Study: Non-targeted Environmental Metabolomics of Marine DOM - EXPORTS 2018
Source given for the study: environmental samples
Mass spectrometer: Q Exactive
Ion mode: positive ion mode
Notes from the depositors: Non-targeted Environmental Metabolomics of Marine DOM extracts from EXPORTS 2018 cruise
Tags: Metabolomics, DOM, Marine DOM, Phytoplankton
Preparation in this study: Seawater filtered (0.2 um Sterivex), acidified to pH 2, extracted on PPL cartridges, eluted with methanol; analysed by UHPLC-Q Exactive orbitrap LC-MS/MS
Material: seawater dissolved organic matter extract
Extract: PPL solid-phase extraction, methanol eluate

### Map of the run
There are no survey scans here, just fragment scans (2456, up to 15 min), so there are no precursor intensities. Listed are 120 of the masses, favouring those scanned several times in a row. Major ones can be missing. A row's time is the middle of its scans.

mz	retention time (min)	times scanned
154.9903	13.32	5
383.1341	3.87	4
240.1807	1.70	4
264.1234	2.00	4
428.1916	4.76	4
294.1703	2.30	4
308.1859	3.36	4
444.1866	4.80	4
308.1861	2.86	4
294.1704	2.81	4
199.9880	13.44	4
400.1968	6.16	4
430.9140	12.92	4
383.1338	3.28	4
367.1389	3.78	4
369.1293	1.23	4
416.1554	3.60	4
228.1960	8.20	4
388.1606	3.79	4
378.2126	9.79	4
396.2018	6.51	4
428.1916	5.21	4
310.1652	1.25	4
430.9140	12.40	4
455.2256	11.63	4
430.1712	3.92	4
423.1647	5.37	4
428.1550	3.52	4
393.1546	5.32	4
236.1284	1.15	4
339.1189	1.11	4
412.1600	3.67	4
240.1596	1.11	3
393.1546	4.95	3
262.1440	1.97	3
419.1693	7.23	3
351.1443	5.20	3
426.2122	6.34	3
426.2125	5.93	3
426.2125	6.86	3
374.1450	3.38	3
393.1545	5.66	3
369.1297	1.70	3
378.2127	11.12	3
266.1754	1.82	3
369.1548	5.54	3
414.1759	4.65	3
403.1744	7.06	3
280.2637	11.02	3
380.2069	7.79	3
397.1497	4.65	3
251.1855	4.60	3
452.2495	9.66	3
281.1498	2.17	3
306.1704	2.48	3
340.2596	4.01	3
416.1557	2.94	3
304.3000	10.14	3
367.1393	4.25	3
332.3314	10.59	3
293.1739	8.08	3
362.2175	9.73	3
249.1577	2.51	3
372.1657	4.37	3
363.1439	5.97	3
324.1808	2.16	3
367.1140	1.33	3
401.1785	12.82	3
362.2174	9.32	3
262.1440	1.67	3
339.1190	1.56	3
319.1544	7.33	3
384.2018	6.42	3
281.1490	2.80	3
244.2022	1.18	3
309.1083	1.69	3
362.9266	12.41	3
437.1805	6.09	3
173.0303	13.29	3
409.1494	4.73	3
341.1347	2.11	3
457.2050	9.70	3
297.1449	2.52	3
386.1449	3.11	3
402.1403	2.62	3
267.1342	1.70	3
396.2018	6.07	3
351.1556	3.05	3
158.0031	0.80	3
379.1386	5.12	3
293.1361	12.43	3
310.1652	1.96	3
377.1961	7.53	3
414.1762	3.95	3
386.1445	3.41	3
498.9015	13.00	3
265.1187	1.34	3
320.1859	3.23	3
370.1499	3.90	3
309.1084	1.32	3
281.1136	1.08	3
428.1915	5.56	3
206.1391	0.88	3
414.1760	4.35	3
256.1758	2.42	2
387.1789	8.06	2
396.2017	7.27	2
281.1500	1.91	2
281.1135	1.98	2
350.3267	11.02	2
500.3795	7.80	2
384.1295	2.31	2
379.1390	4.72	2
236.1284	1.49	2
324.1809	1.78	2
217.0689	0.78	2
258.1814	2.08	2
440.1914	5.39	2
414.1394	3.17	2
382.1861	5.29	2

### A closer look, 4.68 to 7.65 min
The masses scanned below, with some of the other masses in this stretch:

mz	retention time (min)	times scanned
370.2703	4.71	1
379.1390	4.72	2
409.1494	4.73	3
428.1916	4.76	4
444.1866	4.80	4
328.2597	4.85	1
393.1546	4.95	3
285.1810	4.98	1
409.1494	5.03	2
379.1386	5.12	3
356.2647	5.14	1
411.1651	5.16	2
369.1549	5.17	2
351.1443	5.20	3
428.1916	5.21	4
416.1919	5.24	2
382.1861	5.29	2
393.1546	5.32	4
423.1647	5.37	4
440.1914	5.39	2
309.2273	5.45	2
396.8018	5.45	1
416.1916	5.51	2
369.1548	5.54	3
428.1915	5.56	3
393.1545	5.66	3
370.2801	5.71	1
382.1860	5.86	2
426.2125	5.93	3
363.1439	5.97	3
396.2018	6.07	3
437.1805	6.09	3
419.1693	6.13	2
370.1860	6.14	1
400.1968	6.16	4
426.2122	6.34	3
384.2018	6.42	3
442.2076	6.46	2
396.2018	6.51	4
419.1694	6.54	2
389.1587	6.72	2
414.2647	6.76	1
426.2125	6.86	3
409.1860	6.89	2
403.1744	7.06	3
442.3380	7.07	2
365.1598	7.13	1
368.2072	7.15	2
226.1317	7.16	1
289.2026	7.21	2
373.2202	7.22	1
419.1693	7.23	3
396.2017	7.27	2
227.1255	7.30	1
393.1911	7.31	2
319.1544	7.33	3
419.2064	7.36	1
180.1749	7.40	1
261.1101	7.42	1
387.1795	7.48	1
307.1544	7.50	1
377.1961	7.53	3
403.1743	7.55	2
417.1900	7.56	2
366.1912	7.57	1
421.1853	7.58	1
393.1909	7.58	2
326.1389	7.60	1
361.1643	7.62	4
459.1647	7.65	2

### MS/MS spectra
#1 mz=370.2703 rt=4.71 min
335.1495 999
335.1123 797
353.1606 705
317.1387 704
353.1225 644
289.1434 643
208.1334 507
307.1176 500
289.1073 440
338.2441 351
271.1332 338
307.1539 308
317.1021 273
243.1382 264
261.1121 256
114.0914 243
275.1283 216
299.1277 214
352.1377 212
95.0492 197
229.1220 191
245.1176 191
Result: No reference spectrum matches. No confident formula. Mass differences fit CH4O to 338.2441. Small ions: 114.0914 C6H12NO+, 95.0492 C6H7O+.

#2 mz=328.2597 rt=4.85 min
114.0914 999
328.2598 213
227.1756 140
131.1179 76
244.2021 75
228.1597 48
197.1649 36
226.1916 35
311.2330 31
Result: C17H34N3O3+; most likely C17H33N3O3 as [M+H]+. No structure assigned. (p = 0.93). Likely class: Fatty Acyls.
Peak assignments:
328.2598: precursor
244.2021: C12H26N3O2+ (C5H8O lost)
228.1597: C12H22NO3+
227.1756: C12H23N2O2+
131.1179: C6H15N2O+
114.0914: C6H12NO+

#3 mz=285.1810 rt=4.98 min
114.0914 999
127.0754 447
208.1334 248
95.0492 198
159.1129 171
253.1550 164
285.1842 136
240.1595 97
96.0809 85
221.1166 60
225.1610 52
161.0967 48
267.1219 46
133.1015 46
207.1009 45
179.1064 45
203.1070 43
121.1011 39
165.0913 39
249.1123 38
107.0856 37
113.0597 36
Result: Best ion formula, uncertain: C14H25N2O4+. (p = 0.60).
Peak assignments:
285.1842: precursor
253.1550: C13H21N2O3+ (CH4O lost)
240.1595: C13H22NO3+ (CH3NO lost)
221.1166: C13H17O3+
208.1334: C12H18NO2+ (C2H7NO2 lost)
207.1009: C12H15O3+
203.1070: C13H15O2+
179.1064: C11H15O2+
161.0967: C11H13O+
159.1129: C7H15N2O2+
133.1015: C10H13+
127.0754: C7H11O2+
114.0914: C6H12NO+
96.0809: C6H10N+
95.0492: C6H7O+

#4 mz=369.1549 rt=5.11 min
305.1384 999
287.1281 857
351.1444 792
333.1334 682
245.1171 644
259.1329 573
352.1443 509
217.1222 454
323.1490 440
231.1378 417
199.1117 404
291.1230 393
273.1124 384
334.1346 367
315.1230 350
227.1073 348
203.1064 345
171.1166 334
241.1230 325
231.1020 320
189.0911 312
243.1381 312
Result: Composition C18H25O8+; not identified further. (p = 1.00).
Peak assignments:
351.1444: C18H23O7+ (H2O lost)
333.1334: C18H21O6+ (2 H2O lost)
323.1490: C17H23O6+ (CH2O2 lost)
315.1230: C18H19O5+ (3 H2O lost)
305.1384: C17H21O5+ (CH2O2 + H2O lost)
291.1230: C16H19O5+ (C2H6O3 lost)
287.1281: C17H19O4+
273.1124: C16H17O4+
259.1329: C16H19O3+
245.1171: C15H17O3+
243.1381: C16H19O2+
241.1230: C16H17O2+
231.1378: C15H19O2+
231.1020: C14H15O3+
227.1073: C15H15O2+
217.1222: C14H17O2+
203.1064: C13H15O2+
199.1117: C14H15O+
189.0911: C12H13O2+
171.1166: C13H15+

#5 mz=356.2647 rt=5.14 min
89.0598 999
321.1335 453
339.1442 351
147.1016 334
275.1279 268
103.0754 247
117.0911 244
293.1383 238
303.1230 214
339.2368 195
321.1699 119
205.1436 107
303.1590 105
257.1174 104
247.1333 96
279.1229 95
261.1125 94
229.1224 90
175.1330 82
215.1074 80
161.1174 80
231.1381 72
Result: C16H38NO7+; most likely C16H34O7 as [M+NH4]+. No structure assigned.

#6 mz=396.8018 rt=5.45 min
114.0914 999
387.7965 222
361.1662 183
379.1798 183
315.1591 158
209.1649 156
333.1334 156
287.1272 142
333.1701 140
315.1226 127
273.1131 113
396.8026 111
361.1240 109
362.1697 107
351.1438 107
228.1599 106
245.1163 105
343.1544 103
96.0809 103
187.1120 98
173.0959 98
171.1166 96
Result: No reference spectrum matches. No confident formula. Small ions: 173.0959 C12H13O+, 171.1166 C13H15+, 114.0914 C6H12NO+, 96.0809 C6H10N+.

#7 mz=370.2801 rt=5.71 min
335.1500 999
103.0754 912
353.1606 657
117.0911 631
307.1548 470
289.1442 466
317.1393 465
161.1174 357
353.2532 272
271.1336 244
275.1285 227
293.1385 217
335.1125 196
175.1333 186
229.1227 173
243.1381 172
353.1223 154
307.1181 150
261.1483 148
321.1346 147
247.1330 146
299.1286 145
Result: C17H40NO7+; most likely C17H36O7 as [M+NH4]+. No structure assigned. Some main peaks are unassigned, so the spectrum may be mixed.

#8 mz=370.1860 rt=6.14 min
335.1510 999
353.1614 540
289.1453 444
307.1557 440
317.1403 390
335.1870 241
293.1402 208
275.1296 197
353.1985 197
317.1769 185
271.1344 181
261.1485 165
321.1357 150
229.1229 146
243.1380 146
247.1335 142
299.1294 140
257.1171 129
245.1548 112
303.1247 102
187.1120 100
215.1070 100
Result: Composition C18H28NO7+; not identified further. Another ion of the same compound would help confirm this.

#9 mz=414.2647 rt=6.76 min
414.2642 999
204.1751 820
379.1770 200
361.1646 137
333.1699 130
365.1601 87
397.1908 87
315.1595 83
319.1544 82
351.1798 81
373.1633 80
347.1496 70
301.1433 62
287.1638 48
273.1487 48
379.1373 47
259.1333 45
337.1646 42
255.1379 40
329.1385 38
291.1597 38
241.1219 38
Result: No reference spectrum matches. Tentative formulas, best first: C25H36NO4+ 0.31.

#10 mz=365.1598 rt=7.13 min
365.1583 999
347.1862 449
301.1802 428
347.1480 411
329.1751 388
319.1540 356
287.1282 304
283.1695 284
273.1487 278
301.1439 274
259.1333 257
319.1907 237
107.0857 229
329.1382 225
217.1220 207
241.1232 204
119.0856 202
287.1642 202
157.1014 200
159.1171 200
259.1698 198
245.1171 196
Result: C19H25O7+; most likely C19H24O7 as [M+H]+. No structure assigned. (p = 0.84).
Peak assignments:
365.1583: precursor
329.1382: C19H21O5+ (2 H2O lost)
319.1540: C18H23O5+ (CH2O2 lost)
301.1439: C18H21O4+ (CH2O2 + H2O lost)
287.1642: C18H23O3+ (CH2O4 lost)
287.1282: C17H19O4+ (C2H6O3 lost)
273.1487: C17H21O3+ (C2H4O4 lost)
259.1698: C17H23O2+
259.1333: C16H19O3+
245.1171: C15H17O3+
241.1232: C16H17O2+
217.1220: C14H17O2+
159.1171: C12H15+
157.1014: C12H13+
119.0856: C9H11+
107.0857: C8H11+

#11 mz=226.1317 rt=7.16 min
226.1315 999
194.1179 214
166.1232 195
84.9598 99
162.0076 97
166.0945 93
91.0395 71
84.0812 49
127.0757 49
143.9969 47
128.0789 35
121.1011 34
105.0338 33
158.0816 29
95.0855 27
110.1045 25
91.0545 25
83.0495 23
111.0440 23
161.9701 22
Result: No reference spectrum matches. No confident formula. Small ions: 166.1232 C10H16NO+, 158.0816 C7H12NO3+, 121.1011 C9H13+, 95.0855 C7H11+, 91.0545 C7H7+, 84.0812 C5H10N+. Commonly read as 84.0812 (lysine or pipecolate immonium), though other structures fit.

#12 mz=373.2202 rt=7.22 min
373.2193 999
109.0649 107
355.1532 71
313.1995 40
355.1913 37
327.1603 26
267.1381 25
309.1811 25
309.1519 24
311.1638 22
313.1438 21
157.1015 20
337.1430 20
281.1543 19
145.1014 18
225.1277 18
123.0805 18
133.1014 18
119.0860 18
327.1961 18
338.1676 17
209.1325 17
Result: Best ion formula, uncertain: C17H34NaO7+. Another ion of the same compound would help confirm this.

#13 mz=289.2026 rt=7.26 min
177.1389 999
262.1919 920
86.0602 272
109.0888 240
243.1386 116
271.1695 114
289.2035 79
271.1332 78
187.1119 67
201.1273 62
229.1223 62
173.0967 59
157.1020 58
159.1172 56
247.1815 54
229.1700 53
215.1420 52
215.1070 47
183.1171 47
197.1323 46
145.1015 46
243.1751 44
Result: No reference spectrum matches. Tentative formulas, best first: C16H25N4O+ 0.41. Mass differences fit HCN to 262.1919. Small ions: 86.0602 C4H8NO+.

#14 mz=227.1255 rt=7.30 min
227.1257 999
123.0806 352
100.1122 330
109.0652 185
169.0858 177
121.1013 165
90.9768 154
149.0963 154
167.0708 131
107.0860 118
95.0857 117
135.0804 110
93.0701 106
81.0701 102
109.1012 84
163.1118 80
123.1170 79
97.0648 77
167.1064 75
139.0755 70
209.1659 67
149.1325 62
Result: Best ion formula, uncertain: C10H20NaO4+. (p = 0.64).
Peak assignments:
227.1257: precursor
167.1064: C10H15O2+
149.0963: C10H13O+
139.0755: C8H11O2+
135.0804: C9H11O+
123.1170: C9H15+
123.0806: C8H11O+
121.1013: C9H13+
109.1012: C8H13+
109.0652: C7H9O+
107.0860: C8H11+
97.0648: C6H9O+
95.0857: C7H11+
93.0701: C7H9+
81.0701: C6H9+

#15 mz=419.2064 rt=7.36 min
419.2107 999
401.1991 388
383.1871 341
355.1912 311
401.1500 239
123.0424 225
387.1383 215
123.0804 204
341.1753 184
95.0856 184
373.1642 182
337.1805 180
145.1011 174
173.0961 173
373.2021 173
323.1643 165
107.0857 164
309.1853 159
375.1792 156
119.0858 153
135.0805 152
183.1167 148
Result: Best ion formula, uncertain: C23H31O7+. (p = 0.82).
Peak assignments:
419.2107: precursor
373.2021: C22H29O5+ (CH2O2 lost)
373.1642: C21H25O6+ (C2H6O lost)
355.1912: C22H27O4+ (CH2O2 + H2O lost)
341.1753: C21H25O4+ (C2H6O3 lost)
337.1805: C22H25O3+
323.1643: C21H23O3+
309.1853: C21H25O2+
183.1167: C14H15+
173.0961: C12H13O+
145.1011: C11H13+
135.0805: C9H11O+
123.0804: C8H11O+
119.0858: C9H11+
107.0857: C8H11+
95.0856: C7H11+

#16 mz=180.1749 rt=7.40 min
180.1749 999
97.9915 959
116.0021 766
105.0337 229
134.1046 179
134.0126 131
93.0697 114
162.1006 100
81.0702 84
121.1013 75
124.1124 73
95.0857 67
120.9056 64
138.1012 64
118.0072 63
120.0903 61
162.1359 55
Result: Best ion formula, uncertain: C12H22N+. This scan alone may not settle the call. Some main peaks are unassigned, so the spectrum may be mixed.

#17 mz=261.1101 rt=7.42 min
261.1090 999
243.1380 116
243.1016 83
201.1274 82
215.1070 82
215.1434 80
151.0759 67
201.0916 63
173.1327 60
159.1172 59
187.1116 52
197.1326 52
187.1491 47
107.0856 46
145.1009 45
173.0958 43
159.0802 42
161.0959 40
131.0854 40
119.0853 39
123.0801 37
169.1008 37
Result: C13H18NaO4+; most likely C13H18O4 as [M+Na]+. No structure assigned. (p = 0.88).
Peak assignments:
261.1090: precursor
201.0916: C13H13O2+
187.1116: C13H15O+
173.0958: C12H13O+
169.1008: C13H13+
161.0959: C11H13O+
159.1172: C12H15+
159.0802: C11H11O+
151.0759: C9H11O2+
145.1009: C11H13+
131.0854: C10H11+
123.0801: C8H11O+
119.0853: C9H11+
107.0856: C8H11+

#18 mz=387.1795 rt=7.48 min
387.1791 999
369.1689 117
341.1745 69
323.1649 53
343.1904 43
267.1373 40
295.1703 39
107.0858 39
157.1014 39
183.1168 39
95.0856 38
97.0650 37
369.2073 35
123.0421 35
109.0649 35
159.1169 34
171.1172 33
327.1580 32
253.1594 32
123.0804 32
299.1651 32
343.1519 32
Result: Best ion formula, uncertain: C22H27O6+. Another ion of the same compound would help confirm this. (p = 0.53).
Peak assignments:
387.1791: precursor
369.1689: C22H25O5+ (H2O lost)
343.1904: C21H27O4+ (CO2 lost)
341.1745: C21H25O4+ (CH2O2 lost)
323.1649: C21H23O3+ (CH2O2 + H2O lost)
299.1651: C19H23O3+ (C3H4O3 lost)
295.1703: C20H23O2+ (C2H4O4 lost)
267.1373: C18H19O2+
253.1594: C18H21O+
183.1168: C14H15+
171.1172: C13H15+
159.1169: C12H15+
157.1014: C12H13+
123.0804: C8H11O+
109.0649: C7H9O+
107.0858: C8H11+
97.0650: C6H9O+
95.0856: C7H11+

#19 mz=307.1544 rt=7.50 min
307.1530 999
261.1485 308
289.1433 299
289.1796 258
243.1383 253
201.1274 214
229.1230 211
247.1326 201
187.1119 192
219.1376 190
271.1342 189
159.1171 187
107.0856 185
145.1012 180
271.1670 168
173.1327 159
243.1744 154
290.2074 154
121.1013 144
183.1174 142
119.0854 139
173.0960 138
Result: C17H23O5+; most likely C17H22O5 as [M+H]+. No structure assigned. (p = 0.78).
Peak assignments:
307.1530: precursor
289.1433: C17H21O4+ (H2O lost)
261.1485: C16H21O3+ (CH2O2 lost)
247.1326: C15H19O3+ (C2H4O2 lost)
243.1383: C16H19O2+ (CH2O2 + H2O lost)
229.1230: C15H17O2+ (C2H6O3 lost)
219.1376: C14H19O2+ (C3H4O3 lost)
201.1274: C14H17O+
187.1119: C13H15O+
183.1174: C14H15+
173.1327: C13H17+
173.0960: C12H13O+
159.1171: C12H15+
145.1012: C11H13+
121.1013: C9H13+
119.0854: C9H11+
107.0856: C8H11+

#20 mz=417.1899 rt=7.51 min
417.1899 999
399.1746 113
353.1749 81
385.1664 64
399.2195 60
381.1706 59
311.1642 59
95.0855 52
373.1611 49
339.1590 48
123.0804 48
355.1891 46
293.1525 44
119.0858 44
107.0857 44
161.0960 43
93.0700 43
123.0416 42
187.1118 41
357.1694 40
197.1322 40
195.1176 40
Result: Best ion formula, uncertain: C23H29O7+. Another ion of the same compound would help confirm this. (p = 0.63).
Peak assignments:
417.1899: precursor
381.1706: C23H25O5+ (2 H2O lost)
357.1694: C21H25O5+ (C2H4O2 lost)
353.1749: C22H25O4+ (CH2O2 + H2O lost)
339.1590: C21H23O4+ (C2H6O3 lost)
311.1642: C20H23O3+
197.1322: C15H17+
195.1176: C15H15+
187.1118: C13H15O+
161.0960: C11H13O+
123.0804: C8H11O+
119.0858: C9H11+
107.0857: C8H11+
95.0855: C7H11+
93.0700: C7H9+

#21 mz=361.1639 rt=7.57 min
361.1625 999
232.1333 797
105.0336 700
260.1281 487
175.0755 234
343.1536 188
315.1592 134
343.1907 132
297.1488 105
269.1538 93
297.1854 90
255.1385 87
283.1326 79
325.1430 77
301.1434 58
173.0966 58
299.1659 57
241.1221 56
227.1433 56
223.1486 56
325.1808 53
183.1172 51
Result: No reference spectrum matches. No confident formula. Mass differences fit H2O to 343.1536, CH2O2 to 315.1592, CH2O2 + H2O to 297.1488.

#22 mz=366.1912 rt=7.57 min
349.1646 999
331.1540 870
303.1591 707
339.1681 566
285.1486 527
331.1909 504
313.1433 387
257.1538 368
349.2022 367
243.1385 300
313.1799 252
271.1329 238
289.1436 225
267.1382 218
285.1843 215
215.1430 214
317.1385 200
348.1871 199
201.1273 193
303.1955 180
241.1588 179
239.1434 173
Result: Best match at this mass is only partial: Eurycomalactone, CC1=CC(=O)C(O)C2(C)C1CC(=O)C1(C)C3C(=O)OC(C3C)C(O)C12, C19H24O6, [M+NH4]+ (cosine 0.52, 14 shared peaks). Tentative formulas, best first: C19H28NO6+ 0.88. Top candidate: [M+NH4]+ of C19H24O6. Assuming C19H28NO6+: fragment formulas: 349.1646 C19H25O6+, 331.1540 C19H23O5+, 317.1385 C18H21O5+, 313.1433 C19H21O4+, 303.1591 C18H23O4+, 289.1436 C17H21O4+, 285.1486 C18H21O3+, 271.1329 C17H19O3+, 267.1382 C18H19O2+, 257.1538 C17H21O2+, 243.1385 C16H19O2+, 241.1588 C17H21O+, 239.1434 C17H19O+, 215.1430 C15H19O+, 201.1273 C14H17O+. Mass differences fit NH3 to 349.1646, H2O + NH3 to 331.1540.

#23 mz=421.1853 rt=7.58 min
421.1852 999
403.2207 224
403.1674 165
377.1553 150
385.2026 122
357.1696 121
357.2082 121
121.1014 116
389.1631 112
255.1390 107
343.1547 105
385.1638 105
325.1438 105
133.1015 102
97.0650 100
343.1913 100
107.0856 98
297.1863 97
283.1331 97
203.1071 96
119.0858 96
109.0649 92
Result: Best ion formula, uncertain: C22H29O8+. This scan alone may not settle the call. (p = 0.88).
Peak assignments:
421.1852: precursor
385.1638: C22H25O6+ (2 H2O lost)
357.1696: C21H25O5+ (CH2O2 + H2O lost)
343.1913: C21H27O4+ (CH2O4 lost)
343.1547: C20H23O5+ (C2H6O3 lost)
325.1438: C20H21O4+
283.1331: C18H19O3+
255.1390: C17H19O2+
203.1071: C13H15O2+
133.1015: C10H13+
121.1014: C9H13+
119.0858: C9H11+
109.0649: C7H9O+
107.0856: C8H11+
97.0650: C6H9O+

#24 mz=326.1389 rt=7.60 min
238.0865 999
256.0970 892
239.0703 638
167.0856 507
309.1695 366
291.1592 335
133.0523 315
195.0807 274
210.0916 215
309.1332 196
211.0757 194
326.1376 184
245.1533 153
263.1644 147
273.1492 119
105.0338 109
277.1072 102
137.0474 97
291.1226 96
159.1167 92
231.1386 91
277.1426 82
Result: Best ion formula, uncertain: C19H20NO4+. (p = 0.82).
Peak assignments:
326.1376: precursor
256.0970: C15H14NO3+ (C4H6O lost)
239.0703: C15H11O3+ (C4H9NO lost)
238.0865: C15H12NO2+ (C4H8O2 lost)
211.0757: C14H11O2+
210.0916: C14H12NO+
195.0807: C14H11O+
167.0856: C13H11+
159.1167: C12H15+
133.0523: C8H7NO+•
105.0338: C7H5O+

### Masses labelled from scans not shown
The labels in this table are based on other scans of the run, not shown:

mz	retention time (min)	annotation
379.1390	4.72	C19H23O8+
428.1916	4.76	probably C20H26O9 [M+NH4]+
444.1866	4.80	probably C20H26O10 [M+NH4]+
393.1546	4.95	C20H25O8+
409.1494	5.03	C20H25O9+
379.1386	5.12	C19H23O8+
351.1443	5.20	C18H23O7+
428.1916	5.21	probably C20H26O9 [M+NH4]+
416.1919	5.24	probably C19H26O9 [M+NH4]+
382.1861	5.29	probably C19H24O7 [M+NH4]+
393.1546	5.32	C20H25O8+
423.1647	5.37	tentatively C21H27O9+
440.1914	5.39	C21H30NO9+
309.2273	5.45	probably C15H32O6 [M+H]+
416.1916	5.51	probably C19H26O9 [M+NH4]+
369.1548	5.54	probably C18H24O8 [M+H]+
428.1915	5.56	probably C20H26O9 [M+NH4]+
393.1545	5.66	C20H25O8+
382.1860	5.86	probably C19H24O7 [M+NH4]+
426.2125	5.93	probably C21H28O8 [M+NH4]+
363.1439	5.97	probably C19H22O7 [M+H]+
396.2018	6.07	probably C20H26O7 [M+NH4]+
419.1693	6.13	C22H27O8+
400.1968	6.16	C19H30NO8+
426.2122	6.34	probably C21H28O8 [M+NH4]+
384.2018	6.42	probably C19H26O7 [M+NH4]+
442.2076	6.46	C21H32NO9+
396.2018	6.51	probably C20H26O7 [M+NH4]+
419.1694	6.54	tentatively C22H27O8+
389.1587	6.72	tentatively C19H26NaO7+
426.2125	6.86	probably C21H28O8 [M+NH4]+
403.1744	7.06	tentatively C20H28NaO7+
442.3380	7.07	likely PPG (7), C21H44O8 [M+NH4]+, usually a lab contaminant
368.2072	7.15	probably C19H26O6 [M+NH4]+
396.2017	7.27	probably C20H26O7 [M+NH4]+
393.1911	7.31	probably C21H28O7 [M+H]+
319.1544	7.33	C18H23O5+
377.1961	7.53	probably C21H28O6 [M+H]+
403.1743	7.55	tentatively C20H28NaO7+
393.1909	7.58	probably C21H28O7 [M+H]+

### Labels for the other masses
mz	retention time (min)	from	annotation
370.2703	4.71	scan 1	unknown
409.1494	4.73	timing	probably [M+H-H2O]+ of the molecule that gives 444.1866 (C20H26O10)
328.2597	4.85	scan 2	probably C17H33N3O3 [M+H]+
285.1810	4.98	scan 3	tentatively C14H25N2O4+
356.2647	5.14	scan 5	probably C16H34O7 [M+NH4]+
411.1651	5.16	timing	probably [M+H]+ of the molecule that gives 428.1916 (C20H26O9)
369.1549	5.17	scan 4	C18H25O8+
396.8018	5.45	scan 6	unknown
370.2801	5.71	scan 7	probably C17H36O7 [M+NH4]+ (the spectrum may be mixed)
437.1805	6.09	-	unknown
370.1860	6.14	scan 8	probably C18H28NO7+
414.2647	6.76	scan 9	unknown
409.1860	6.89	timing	probably [M+H]+ of the molecule that gives 426.2125 (C21H28O8)
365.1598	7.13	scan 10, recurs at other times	probably C19H24O7 [M+H]+ (perhaps background, or a peak's tail)
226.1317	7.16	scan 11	unknown
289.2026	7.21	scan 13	unknown
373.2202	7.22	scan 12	tentatively C17H34NaO7+
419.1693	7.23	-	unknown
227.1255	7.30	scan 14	tentatively C10H20NaO4+
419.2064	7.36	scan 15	tentatively C23H31O7+
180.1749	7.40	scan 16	tentatively C12H22N+ (the spectrum may be mixed)
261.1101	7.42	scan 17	probably C13H18O4 [M+Na]+
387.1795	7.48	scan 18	tentatively C22H27O6+
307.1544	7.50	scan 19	probably C17H22O5 [M+H]+
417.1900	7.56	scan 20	tentatively C23H29O7+
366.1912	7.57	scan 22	unknown
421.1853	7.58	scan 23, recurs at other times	tentatively C22H29O8+ (perhaps background, or a peak's tail)
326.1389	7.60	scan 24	tentatively C19H20NO4+
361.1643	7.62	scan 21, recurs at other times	unknown (perhaps background, or a peak's tail)
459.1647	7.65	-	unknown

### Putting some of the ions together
- At 4.80 min, 2 masses probably come from one molecule, C20H26O10: 444.1866 [M+NH4]+ and 409.1494 [M+H-H2O]+.
- At 5.21 min, 2 masses probably come from one molecule, C20H26O9: 428.1916 [M+NH4]+ and 411.1651 [M+H]+.
- At 6.86 min, 2 masses probably come from one molecule, C21H28O8: 426.2125 [M+NH4]+ and 409.1860 [M+H]+.